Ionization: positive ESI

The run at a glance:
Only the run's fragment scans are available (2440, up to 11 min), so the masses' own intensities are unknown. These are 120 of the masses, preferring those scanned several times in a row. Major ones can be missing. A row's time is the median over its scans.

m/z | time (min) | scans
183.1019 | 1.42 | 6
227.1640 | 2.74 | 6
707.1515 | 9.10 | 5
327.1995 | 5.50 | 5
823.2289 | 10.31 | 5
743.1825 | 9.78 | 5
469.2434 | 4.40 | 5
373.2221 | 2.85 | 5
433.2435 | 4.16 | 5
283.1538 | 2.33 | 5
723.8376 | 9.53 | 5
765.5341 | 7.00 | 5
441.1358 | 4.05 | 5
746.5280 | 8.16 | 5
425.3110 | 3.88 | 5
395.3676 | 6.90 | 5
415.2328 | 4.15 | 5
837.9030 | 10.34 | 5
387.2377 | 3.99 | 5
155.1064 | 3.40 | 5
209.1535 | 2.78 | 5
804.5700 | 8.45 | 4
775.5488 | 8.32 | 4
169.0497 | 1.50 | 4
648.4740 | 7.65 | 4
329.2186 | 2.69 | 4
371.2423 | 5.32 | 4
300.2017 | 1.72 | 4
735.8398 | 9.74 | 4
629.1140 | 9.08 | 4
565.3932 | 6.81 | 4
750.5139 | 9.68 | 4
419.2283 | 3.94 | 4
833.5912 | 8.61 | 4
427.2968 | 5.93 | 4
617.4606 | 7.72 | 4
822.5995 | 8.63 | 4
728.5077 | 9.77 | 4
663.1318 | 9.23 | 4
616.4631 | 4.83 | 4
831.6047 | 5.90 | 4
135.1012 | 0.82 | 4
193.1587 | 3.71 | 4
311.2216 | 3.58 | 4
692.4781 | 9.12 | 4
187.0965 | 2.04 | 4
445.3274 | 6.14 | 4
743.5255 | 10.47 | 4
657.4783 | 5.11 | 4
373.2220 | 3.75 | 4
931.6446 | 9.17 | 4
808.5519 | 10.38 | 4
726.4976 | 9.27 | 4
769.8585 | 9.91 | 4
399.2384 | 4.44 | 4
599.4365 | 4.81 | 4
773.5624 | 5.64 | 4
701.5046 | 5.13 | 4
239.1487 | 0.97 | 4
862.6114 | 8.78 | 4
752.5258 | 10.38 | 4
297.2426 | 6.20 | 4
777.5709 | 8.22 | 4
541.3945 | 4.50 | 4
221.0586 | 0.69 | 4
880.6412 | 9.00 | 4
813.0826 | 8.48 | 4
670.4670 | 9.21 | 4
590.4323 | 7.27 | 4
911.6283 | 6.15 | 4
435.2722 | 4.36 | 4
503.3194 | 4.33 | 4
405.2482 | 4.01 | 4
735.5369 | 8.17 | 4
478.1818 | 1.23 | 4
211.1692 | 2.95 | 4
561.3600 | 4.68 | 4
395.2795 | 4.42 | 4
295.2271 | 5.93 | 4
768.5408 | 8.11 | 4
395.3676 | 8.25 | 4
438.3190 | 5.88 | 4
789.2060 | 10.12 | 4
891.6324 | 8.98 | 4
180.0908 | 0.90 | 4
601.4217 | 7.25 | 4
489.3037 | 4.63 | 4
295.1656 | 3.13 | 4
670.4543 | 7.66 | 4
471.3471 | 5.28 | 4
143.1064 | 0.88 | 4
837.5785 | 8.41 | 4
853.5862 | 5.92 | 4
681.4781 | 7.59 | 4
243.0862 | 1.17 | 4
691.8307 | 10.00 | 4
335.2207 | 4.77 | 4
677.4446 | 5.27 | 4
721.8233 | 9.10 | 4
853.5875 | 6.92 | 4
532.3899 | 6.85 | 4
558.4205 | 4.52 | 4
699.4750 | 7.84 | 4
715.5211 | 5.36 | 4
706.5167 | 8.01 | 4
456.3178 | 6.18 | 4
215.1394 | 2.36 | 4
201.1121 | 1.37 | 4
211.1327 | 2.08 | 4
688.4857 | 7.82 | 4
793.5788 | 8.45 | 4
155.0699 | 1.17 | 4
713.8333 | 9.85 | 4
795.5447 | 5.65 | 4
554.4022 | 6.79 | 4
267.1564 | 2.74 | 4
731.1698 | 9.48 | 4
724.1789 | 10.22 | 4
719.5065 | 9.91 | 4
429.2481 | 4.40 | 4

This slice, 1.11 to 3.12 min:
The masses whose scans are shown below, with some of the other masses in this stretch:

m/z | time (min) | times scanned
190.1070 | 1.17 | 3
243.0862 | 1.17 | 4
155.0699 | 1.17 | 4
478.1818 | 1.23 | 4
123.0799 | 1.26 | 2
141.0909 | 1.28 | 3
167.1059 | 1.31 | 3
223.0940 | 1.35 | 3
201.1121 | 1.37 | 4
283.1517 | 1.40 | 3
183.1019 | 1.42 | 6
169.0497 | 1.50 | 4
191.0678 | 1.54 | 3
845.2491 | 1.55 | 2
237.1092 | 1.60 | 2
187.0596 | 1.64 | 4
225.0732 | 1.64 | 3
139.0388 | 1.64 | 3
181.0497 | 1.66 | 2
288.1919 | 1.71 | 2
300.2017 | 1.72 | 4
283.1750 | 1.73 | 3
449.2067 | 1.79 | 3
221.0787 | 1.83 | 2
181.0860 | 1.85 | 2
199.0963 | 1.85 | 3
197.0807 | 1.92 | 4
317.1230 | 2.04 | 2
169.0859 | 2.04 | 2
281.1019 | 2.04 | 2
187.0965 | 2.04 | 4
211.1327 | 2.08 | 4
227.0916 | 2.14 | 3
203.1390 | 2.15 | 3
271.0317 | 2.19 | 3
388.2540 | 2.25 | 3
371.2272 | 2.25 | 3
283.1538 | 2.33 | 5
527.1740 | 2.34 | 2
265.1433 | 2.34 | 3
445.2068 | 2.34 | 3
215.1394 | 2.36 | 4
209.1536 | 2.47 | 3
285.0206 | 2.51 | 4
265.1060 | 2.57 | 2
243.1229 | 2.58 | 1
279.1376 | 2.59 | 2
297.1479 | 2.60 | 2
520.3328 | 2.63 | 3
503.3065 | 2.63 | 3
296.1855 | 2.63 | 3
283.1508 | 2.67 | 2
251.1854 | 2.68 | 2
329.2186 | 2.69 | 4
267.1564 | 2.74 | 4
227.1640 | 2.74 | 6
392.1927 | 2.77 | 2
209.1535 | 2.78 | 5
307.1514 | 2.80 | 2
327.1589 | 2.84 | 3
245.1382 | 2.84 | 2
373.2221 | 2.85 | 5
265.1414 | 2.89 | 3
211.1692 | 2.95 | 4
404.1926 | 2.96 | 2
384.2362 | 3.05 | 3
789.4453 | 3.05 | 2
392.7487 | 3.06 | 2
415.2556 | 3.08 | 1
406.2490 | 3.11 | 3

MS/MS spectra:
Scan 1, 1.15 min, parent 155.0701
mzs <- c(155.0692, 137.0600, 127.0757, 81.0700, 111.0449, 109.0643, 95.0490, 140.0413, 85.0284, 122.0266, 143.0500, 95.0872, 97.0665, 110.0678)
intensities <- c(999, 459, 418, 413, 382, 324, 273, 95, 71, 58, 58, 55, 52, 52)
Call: Composition C8H11O3+; not identified further. (p = 1.00).
Peaks: 81.0700 = C6H9+; 85.0284 = C4H5O2+; 95.0490 = C6H7O+; 109.0643 = C7H9O+; 127.0757 = C7H11O2+; 137.0600 = C8H9O2+; 155.0692 = C8H11O3+ (precursor)

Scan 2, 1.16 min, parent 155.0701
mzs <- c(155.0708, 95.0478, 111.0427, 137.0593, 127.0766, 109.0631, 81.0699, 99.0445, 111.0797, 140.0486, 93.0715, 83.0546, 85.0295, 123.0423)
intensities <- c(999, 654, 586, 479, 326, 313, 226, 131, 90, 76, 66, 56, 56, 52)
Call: Composition C8H11O3+; not identified further. May be an in-source fragment.

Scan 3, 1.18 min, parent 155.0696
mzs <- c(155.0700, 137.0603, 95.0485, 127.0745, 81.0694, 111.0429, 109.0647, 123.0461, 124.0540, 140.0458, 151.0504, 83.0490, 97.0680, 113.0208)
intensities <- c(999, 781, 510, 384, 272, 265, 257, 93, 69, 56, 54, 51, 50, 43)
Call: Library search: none. Formula: undetermined. Neutral losses: CO to 127.0745, CH2O2 to 109.0647, C2H4O2 to 95.0485, C2H2O3 to 81.0694. Low-mass fragments fit 109.0647 C7H9O+, 95.0485 C6H7O+, 83.0490 C5H7O+, 81.0694 C6H9+.

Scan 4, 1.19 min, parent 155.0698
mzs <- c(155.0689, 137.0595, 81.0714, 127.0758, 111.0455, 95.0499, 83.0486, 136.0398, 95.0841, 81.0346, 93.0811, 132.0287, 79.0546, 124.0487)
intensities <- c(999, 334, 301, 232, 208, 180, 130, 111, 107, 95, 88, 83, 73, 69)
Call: Best ion formula, uncertain: C8H11O3+.

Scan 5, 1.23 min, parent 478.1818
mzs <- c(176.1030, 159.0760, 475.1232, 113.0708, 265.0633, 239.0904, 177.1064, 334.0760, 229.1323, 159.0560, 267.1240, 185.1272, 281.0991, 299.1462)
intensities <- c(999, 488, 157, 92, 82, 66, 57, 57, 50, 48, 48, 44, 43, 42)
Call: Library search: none. Formula: undetermined. Low-mass fragments fit 159.0760 C6H11N2O3+, 113.0708 C5H9N2O+.

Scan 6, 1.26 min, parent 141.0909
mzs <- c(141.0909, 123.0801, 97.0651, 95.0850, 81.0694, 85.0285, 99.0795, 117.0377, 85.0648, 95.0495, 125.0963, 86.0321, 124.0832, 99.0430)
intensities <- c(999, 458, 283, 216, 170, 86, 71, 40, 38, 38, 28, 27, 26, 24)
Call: Composition C8H13O2+; not identified further. (p = 1.00).
Peaks: 81.0694 = C6H9+; 85.0285 = C4H5O2+; 85.0648 = C5H9O+; 95.0495 = C6H7O+; 95.0850 = C7H11+; 97.0651 = C6H9O+; 99.0430 = C5H7O2+; 99.0795 = C6H11O+; 123.0801 = C8H11O+; 141.0909 = C8H13O2+ (precursor)
Ranked candidates: 3-(oxan-2-yl)propanoic acid, O=C(O)CCC1CCCCO1 as [M+H-H2O]+ (0.22); Dimedone, CC1(C)CC(=O)CC(=O)C1 as [M+H]+ (0.10); 5-(1-hydroxy-2-methylpropyl)oxolan-2-one, CC(C)C(O)C1CCC(=O)O1 as [M+H-H2O]+ (0.06); something else (0.62)

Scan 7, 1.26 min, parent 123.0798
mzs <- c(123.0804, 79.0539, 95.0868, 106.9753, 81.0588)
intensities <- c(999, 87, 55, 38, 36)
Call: Best ion formula, uncertain: C8H11O+.

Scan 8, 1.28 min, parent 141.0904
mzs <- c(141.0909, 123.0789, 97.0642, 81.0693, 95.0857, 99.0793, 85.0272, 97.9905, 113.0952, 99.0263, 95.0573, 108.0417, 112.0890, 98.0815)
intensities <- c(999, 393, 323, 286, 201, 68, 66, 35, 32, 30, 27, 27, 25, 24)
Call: Composition C8H13O2+; not identified further. This scan alone may not settle the call. (p = 0.95).
Peaks: 81.0693 = C6H9+; 95.0857 = C7H11+; 97.0642 = C6H9O+; 99.0793 = C6H11O+; 113.0952 = C7H13O+; 141.0909 = C8H13O2+ (precursor)
Ranked candidates for C8H12O2 [M+H]+: Dimedone, CC1(C)CC(=O)CC(=O)C1 (0.08); 2,2,4,4-Tetramethylcyclobutanedione, CC1(C)C(=O)C(C)(C)C1=O (0.03); cyclopentylidenemethyl acetate, CC(=O)OC=C1CCCC1 (0.03); something else (0.86)

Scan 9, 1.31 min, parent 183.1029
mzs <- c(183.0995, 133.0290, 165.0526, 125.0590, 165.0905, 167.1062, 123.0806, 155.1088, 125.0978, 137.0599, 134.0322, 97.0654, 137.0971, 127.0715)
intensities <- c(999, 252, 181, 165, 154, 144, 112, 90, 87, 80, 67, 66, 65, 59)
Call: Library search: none. Formula: undetermined. Neutral losses: CO to 155.1088, CH2O2 to 137.0971, C2H6O to 137.0599, C2H4O2 to 123.0806. Low-mass fragments fit 123.0806 C8H11O+.

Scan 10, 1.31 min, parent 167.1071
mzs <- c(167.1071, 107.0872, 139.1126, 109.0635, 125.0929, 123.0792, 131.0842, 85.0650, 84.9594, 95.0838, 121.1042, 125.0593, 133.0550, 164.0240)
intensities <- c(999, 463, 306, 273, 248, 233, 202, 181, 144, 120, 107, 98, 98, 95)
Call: Best ion formula, uncertain: C10H15O2+.

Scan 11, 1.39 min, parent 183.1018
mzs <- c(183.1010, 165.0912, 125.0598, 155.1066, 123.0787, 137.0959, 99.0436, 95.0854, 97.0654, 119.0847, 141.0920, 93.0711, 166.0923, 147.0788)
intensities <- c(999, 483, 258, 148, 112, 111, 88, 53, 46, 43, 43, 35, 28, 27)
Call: Likely formula C10H14O3 ([M+H]+, ion C10H15O3+). (p = 0.95).
Peaks: 95.0854 = C7H11+; 97.0654 = C6H9O+; 99.0436 = C5H7O2+; 119.0847 = C9H11+; 125.0598 = C7H9O2+; 137.0959 = C9H13O+; 155.1066 = C9H15O2+; 165.0912 = C10H13O2+; 183.1010 = C10H15O3+ (precursor)

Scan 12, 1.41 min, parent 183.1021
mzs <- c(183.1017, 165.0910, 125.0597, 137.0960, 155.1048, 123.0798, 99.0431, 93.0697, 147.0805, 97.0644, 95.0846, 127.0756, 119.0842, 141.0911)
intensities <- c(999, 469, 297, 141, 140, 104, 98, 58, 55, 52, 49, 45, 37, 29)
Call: Likely formula C10H14O3 ([M+H]+, ion C10H15O3+). (p = 0.95).
Peaks: 93.0697 = C7H9+; 95.0846 = C7H11+; 97.0644 = C6H9O+; 99.0431 = C5H7O2+; 123.0798 = C8H11O+; 125.0597 = C7H9O2+; 127.0756 = C7H11O2+; 137.0960 = C9H13O+; 141.0911 = C8H13O2+; 147.0805 = C10H11O+; 165.0910 = C10H13O2+; 183.1017 = C10H15O3+ (precursor)

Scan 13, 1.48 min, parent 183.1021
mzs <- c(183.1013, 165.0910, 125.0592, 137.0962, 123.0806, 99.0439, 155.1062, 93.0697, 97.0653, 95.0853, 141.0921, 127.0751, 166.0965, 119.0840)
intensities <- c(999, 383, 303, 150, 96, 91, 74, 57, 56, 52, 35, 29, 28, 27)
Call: Composition C10H15O3+; not identified further. (p = 1.00).
Peaks: 93.0697 = C7H9+; 95.0853 = C7H11+; 97.0653 = C6H9O+; 99.0439 = C5H7O2+; 123.0806 = C8H11O+; 125.0592 = C7H9O2+; 127.0751 = C7H11O2+; 137.0962 = C9H13O+; 155.1062 = C9H15O2+; 165.0910 = C10H13O2+; 183.1013 = C10H15O3+ (precursor)

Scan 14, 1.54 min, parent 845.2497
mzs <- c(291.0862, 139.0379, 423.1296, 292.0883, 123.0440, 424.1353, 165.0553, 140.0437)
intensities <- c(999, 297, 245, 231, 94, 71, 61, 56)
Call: Composition C40H45O20+; not identified further. (p = 0.94).
Peaks: 123.0440 = C7H7O2+; 139.0379 = C7H7O3+; 291.0862 = C15H15O6+

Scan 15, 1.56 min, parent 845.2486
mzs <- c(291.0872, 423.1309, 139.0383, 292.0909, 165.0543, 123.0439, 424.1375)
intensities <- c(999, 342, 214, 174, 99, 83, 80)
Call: Composition C40H45O20+; not identified further. Another ion of the same compound would help confirm this.

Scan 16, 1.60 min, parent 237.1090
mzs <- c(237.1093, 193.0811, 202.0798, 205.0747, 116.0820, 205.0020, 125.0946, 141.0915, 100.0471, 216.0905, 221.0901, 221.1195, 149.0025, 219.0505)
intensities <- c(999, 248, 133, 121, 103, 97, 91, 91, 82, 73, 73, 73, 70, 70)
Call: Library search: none. Formula: undetermined. Low-mass fragments fit 116.0820 C4H10N3O+.

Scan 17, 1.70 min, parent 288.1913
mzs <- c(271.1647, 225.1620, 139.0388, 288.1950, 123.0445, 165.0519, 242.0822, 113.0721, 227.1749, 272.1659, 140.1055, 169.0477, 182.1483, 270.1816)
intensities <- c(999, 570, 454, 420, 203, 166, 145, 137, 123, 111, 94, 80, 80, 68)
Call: Composition C13H26N3O4+; not identified further. (p = 0.96). Likely class: Carboxylic acids and derivatives.
Peaks: 123.0445 = C7H7O2+; 139.0388 = C7H7O3+; 227.1749 = C12H23N2O2+; 271.1647 = C13H23N2O4+

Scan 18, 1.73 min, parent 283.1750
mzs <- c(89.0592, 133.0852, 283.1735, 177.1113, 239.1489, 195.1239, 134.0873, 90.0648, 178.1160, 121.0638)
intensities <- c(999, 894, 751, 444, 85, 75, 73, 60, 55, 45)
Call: [M+H]+ of C12H26O7: Hexaethylene glycol, OCCOCCOCCOCCOCCOCCO. (p = 0.93).
Peaks: 89.0592 = C4H9O2+ from *CCOCCO; 121.0638 = C8H9O+; 133.0852 = C6H13O3+ from *CCOCCOCCO; 177.1113 = C8H17O4+ from *CCOCCOCCOCCO; 239.1489 = C10H23O6+; 283.1735 = C12H27O7+ (precursor)
Ranked candidates for C12H26O7 [M+H]+: Hexaethylene glycol, OCCOCCOCCOCCOCCOCCO (0.93); something else (0.07)

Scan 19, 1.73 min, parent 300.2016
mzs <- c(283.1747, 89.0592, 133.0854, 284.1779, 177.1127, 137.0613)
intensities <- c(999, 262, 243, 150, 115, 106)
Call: Appears at about the same time as scan 18, and together they fit one molecule, C12H26O7, as [M+H]+ there and [M+NH4]+ here. [M+NH4]+ of C12H26O7: Hexaethylene glycol, OCCOCCOCCOCCOCCOCCO. (p = 0.95). Likely class: Organooxygen compounds.
Peaks: 89.0592 = C4H9O2+ from *CCOCCO; 133.0854 = C6H13O3+ from *CCOCCOCCO; 283.1747 = C12H27O7+
Ranked candidates for C12H26O7 [M+NH4]+: Hexaethylene glycol, OCCOCCOCCOCCOCCOCCO (0.95); something else (0.05)

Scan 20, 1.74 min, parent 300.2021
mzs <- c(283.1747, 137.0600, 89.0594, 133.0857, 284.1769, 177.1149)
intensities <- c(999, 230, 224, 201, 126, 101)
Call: Comes out with scan 18, and together they fit one molecule, C12H26O7, as [M+H]+ there and [M+NH4]+ here. [M+NH4]+ of C12H26O7: Hexaethylene glycol, OCCOCCOCCOCCOCCOCCO. (p = 0.94).
Peaks: 89.0594 = C4H9O2+ from *CCOCCO; 133.0857 = C6H13O3+ from *CCOCCOCCO; 137.0600 = C8H9O2+; 283.1747 = C12H27O7+
Ranked candidates for C12H26O7 [M+NH4]+: Hexaethylene glycol, OCCOCCOCCOCCOCCOCCO (0.94); something else (0.06)

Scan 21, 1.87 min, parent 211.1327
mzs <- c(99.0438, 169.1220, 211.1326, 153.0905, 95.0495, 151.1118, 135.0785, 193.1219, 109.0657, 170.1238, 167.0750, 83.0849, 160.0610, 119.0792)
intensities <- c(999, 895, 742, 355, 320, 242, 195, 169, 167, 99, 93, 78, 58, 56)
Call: Composition C12H19O3+; not identified further. (p = 1.00).
Peaks: 83.0849 = C6H11+; 95.0495 = C6H7O+; 99.0438 = C5H7O2+; 151.1118 = C10H15O+; 153.0905 = C9H13O2+; 169.1220 = C10H17O2+; 193.1219 = C12H17O2+; 211.1326 = C12H19O3+ (precursor)

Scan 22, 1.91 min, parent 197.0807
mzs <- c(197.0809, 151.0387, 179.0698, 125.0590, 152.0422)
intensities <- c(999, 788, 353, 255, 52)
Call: Composition C10H13O4+; not identified further. (p = 1.00).
Peaks: 125.0590 = C7H9O2+; 151.0387 = C8H7O3+; 179.0698 = C10H11O3+; 197.0809 = C10H13O4+ (precursor)

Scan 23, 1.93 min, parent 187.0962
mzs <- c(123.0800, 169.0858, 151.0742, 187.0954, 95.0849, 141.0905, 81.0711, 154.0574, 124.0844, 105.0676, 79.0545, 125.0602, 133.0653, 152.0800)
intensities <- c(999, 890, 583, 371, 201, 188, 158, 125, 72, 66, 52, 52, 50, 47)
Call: Likely formula C9H14O4 ([M+H]+, ion C9H15O4+). (p = 0.95).
Peaks: 79.0545 = C6H7+; 95.0849 = C7H11+; 123.0800 = C8H11O+; 125.0602 = C7H9O2+; 133.0653 = C9H9O+; 141.0905 = C8H13O2+; 151.0742 = C9H11O2+; 169.0858 = C9H13O3+; 187.0954 = C9H15O4+ (precursor)
Ranked candidates for C9H14O4 [M+H]+: 3-(7-oxooxepan-2-yl)propanoic acid, O=C(O)CCC1CCCCC(=O)O1 (0.06); something else (0.94)

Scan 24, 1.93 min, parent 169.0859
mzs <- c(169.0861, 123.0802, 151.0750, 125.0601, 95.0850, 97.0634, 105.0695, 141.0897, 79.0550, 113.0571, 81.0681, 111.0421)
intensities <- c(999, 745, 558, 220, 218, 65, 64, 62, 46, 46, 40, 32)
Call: Appears at about the same time as scan 23, and together they fit one molecule, C9H14O4, as [M+H]+ there and [M+H-H2O]+ here. The ion is then C9H13O3+.
Peaks: 95.0850 = C7H11+; 105.0695 = C8H9+; 123.0802 = C8H11O+; 125.0601 = C7H9O2+; 141.0897 = C8H13O2+; 151.0750 = C9H11O2+; 169.0861 = C9H13O3+ (precursor)

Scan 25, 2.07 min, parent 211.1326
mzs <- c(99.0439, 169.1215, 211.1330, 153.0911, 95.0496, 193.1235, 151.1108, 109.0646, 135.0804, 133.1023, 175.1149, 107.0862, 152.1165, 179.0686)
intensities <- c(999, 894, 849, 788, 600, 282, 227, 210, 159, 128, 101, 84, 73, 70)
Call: Likely formula C12H18O3 ([M+H]+, ion C12H19O3+). (p = 0.93).
Peaks: 95.0496 = C6H7O+; 99.0439 = C5H7O2+; 107.0862 = C8H11+; 109.0646 = C7H9O+; 135.0804 = C9H11O+; 151.1108 = C10H15O+; 153.0911 = C9H13O2+; 169.1215 = C10H17O2+; 211.1330 = C12H19O3+ (precursor)

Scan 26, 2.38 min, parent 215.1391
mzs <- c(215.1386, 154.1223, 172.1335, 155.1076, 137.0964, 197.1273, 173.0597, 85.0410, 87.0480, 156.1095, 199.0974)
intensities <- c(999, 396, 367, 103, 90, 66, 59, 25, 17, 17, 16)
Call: Likely formula C10H18N2O3 ([M+H]+, ion C10H19N2O3+). (p = 0.95).
Peaks: 137.0964 = C9H13O+; 154.1223 = C9H16NO+; 172.1335 = C9H18NO2+; 197.1273 = C10H17N2O2+; 215.1386 = C10H19N2O3+ (precursor)
Ranked candidates for C10H18N2O3 [M+H]+: Dethiobiotin, CC1NC(=O)NC1CCCCCC(=O)O (0.38); 2-[1-[(carbamoylamino)methyl]cyclohexyl]acetic acid, NC(=O)NCC1(CC(=O)O)CCCCC1 (0.16); something else (0.46)

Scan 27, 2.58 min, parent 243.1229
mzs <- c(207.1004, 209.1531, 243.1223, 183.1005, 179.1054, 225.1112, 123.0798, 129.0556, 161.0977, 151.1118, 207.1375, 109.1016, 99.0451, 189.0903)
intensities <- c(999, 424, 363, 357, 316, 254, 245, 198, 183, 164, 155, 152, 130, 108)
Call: Composition C12H19O5+; not identified further. (p = 0.92).
Peaks: 109.1016 = C8H13+; 123.0798 = C8H11O+; 151.1118 = C10H15O+; 179.1054 = C11H15O2+; 183.1005 = C10H15O3+; 189.0903 = C12H13O2+; 207.1004 = C12H15O3+; 225.1112 = C12H17O4+; 243.1223 = C12H19O5+ (precursor)
Ranked candidates for C12H18O5 [M+H]+: CCCCC1(O)OC(=O)C2=C1CCC(O)C2O (0.06); Acremine Q, CC(C)(O)C1CC2CC(=O)C3(C)OC3C2(O)O1 (0.05); something else (0.89)

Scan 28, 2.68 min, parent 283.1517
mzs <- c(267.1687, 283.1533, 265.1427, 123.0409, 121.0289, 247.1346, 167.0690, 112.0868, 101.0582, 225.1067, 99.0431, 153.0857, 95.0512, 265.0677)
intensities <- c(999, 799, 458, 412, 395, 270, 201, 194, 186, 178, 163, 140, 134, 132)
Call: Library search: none. Formula: undetermined. Low-mass fragments fit 112.0868 C5H10N3+.

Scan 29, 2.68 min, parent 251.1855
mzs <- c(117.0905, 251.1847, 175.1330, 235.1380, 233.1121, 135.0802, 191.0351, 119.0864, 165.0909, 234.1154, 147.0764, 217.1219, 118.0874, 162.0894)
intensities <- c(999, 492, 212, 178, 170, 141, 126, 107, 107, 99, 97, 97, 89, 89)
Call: Best ion formula, uncertain: C12H27O5+. (p = 0.68).
Peaks: 117.0905 = C6H13O2+; 135.0802 = C9H11O+; 175.1330 = C9H19O3+; 251.1847 = C12H27O5+ (precursor)
Ranked candidates for C12H26O5 [M+H]+: Tetrapropylene glycol, CC(O)COC(C)COC(C)COC(C)CO (0.08); 3,6,9,12,15-Pentaoxaheptadecane, CCOCCOCCOCCOCCOCC (0.06); CC(O)COC(C)COCC(C)OCC(C)O (0.06); something else (0.80)

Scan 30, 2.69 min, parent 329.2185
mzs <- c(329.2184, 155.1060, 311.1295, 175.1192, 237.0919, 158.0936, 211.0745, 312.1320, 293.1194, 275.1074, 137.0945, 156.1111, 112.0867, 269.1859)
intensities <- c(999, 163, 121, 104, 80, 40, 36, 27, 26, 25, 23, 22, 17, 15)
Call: Likely formula C15H28N4O4 ([M+H]+, ion C15H29N4O4+). (p = 0.89). Likely class: Carboxylic acids and derivatives.
Peaks: 112.0867 = C5H10N3+; 137.0945 = C7H11N3+•; 155.1060 = C9H15O2+; 175.1192 = C6H15N4O2+; 269.1859 = C14H25N2O3+; 329.2184 = C15H29N4O4+ (precursor)

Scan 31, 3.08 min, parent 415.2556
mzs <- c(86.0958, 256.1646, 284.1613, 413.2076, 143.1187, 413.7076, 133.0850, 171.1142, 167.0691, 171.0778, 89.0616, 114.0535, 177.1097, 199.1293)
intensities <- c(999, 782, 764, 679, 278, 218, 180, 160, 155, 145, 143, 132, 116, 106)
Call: Likely formula C19H34N4O6 ([M+H]+, ion C19H35N4O6+). (p = 0.91).
Peaks: 86.0958 = C5H12N+; 133.0850 = C6H13O3+; 167.0691 = C9H11O3+; 171.0778 = C10H9N3+•; 256.1646 = C12H22N3O3+; 284.1613 = C15H24O5+•

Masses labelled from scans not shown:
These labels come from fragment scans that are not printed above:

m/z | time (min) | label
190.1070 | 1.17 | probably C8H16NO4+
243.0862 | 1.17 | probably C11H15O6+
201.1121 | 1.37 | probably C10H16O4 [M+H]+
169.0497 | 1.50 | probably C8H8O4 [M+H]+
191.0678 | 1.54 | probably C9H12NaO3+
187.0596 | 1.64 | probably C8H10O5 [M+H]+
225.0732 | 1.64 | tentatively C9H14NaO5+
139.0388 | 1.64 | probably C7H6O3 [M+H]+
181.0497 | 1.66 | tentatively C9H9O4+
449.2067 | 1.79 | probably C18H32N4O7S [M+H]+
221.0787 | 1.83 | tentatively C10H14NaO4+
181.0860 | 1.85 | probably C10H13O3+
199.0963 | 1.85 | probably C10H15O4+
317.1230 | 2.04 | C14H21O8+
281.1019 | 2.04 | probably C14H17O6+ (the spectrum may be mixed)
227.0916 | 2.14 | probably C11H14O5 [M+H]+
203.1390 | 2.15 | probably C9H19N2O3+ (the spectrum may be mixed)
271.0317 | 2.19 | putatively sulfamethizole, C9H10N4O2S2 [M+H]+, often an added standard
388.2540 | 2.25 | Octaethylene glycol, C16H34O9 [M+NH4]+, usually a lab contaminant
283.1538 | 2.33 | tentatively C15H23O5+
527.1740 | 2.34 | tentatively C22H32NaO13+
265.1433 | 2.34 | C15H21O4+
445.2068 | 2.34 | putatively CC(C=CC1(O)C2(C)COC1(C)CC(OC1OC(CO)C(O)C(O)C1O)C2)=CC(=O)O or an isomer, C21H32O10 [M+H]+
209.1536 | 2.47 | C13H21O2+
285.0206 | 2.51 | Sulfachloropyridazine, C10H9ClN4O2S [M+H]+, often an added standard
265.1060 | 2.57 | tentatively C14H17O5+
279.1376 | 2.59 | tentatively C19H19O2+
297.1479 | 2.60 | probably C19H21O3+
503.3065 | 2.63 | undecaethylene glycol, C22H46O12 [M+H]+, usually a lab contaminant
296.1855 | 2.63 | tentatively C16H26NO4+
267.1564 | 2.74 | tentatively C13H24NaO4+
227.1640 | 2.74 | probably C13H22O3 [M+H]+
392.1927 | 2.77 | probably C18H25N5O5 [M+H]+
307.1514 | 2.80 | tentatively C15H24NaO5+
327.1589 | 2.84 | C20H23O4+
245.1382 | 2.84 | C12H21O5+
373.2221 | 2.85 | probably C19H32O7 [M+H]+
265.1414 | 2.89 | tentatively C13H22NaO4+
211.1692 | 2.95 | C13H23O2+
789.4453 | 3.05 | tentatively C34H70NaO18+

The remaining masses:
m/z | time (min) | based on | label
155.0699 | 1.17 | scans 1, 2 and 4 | C8H11O3+
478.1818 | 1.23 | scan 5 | no label
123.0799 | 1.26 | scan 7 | tentatively C8H11O+
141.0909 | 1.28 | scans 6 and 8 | C8H13O2+
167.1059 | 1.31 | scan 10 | tentatively C10H15O2+
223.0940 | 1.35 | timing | probably [M+Na]+ of the molecule that gives 201.1121 (C10H16O4)
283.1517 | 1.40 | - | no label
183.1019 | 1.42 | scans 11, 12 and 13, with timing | probably [M+H-H2O]+ of the molecule that gives 201.1121 (C10H16O4)
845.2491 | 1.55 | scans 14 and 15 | C40H45O20+
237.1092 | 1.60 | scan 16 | no label
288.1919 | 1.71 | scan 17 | C13H26N3O4+
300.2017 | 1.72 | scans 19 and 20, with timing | probably [M+NH4]+ of the molecule that gives 283.1750 (Hexaethylene glycol), usually a lab contaminant
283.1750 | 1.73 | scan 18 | Hexaethylene glycol, C12H26O7 [M+H]+, usually a lab contaminant
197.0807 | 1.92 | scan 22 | C10H13O4+
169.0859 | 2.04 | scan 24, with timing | probably [M+H-H2O]+ of the molecule that gives 187.0965 (C9H14O4)
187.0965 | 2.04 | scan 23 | probably C9H14O4 [M+H]+
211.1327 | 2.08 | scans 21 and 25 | probably C12H18O3 [M+H]+
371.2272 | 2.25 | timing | probably [M+H]+ of the molecule that gives 388.2540 (Octaethylene glycol), usually a lab contaminant
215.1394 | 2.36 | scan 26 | probably C10H18N2O3 [M+H]+
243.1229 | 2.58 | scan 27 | C12H19O5+
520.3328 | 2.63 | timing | probably [M+NH4]+ of the molecule that gives 503.3065 (undecaethylene glycol), usually a lab contaminant
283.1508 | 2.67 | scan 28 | no label
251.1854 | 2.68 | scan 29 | tentatively C12H27O5+
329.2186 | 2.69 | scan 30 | probably C15H28N4O4 [M+H]+
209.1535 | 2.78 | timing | probably [M+H-H2O]+ of the molecule that gives 227.1640 (C13H22O3)
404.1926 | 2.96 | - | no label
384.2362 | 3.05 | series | likely an ethoxylated polymer, one of a series with steps of C2H4O
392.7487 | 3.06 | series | likely an ethoxylated polymer, one of a series with steps of C2H4O
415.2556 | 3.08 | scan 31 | probably C19H34N4O6 [M+H]+
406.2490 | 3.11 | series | likely an ethoxylated polymer, one of a series with steps of C2H4O

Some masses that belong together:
- At 1.37 min, 3 masses probably come from one molecule, C10H16O4: 201.1121 [M+H]+, 223.0940 [M+Na]+ and 183.1019 [M+H-H2O]+.
- At 1.73 min, 2 masses probably come from one molecule, Hexaethylene glycol (C12H26O7), usually a lab contaminant: 283.1750 [M+H]+ and 300.2017 [M+NH4]+.
- At 2.04 min, 2 masses probably come from one molecule, C9H14O4: 187.0965 [M+H]+ and 169.0859 [M+H-H2O]+.
- At 2.25 min, 2 masses probably come from one molecule, Octaethylene glycol (C16H34O9), usually a lab contaminant: 388.2540 [M+NH4]+ and 371.2272 [M+H]+.
- At 2.63 min, 2 masses probably come from one molecule, undecaethylene glycol (C22H46O12), usually a lab contaminant: 503.3065 [M+H]+ and 520.3328 [M+NH4]+.
- At 2.74 min, 2 masses probably come from one molecule, C13H22O3: 227.1640 [M+H]+ and 209.1535 [M+H-H2O]+.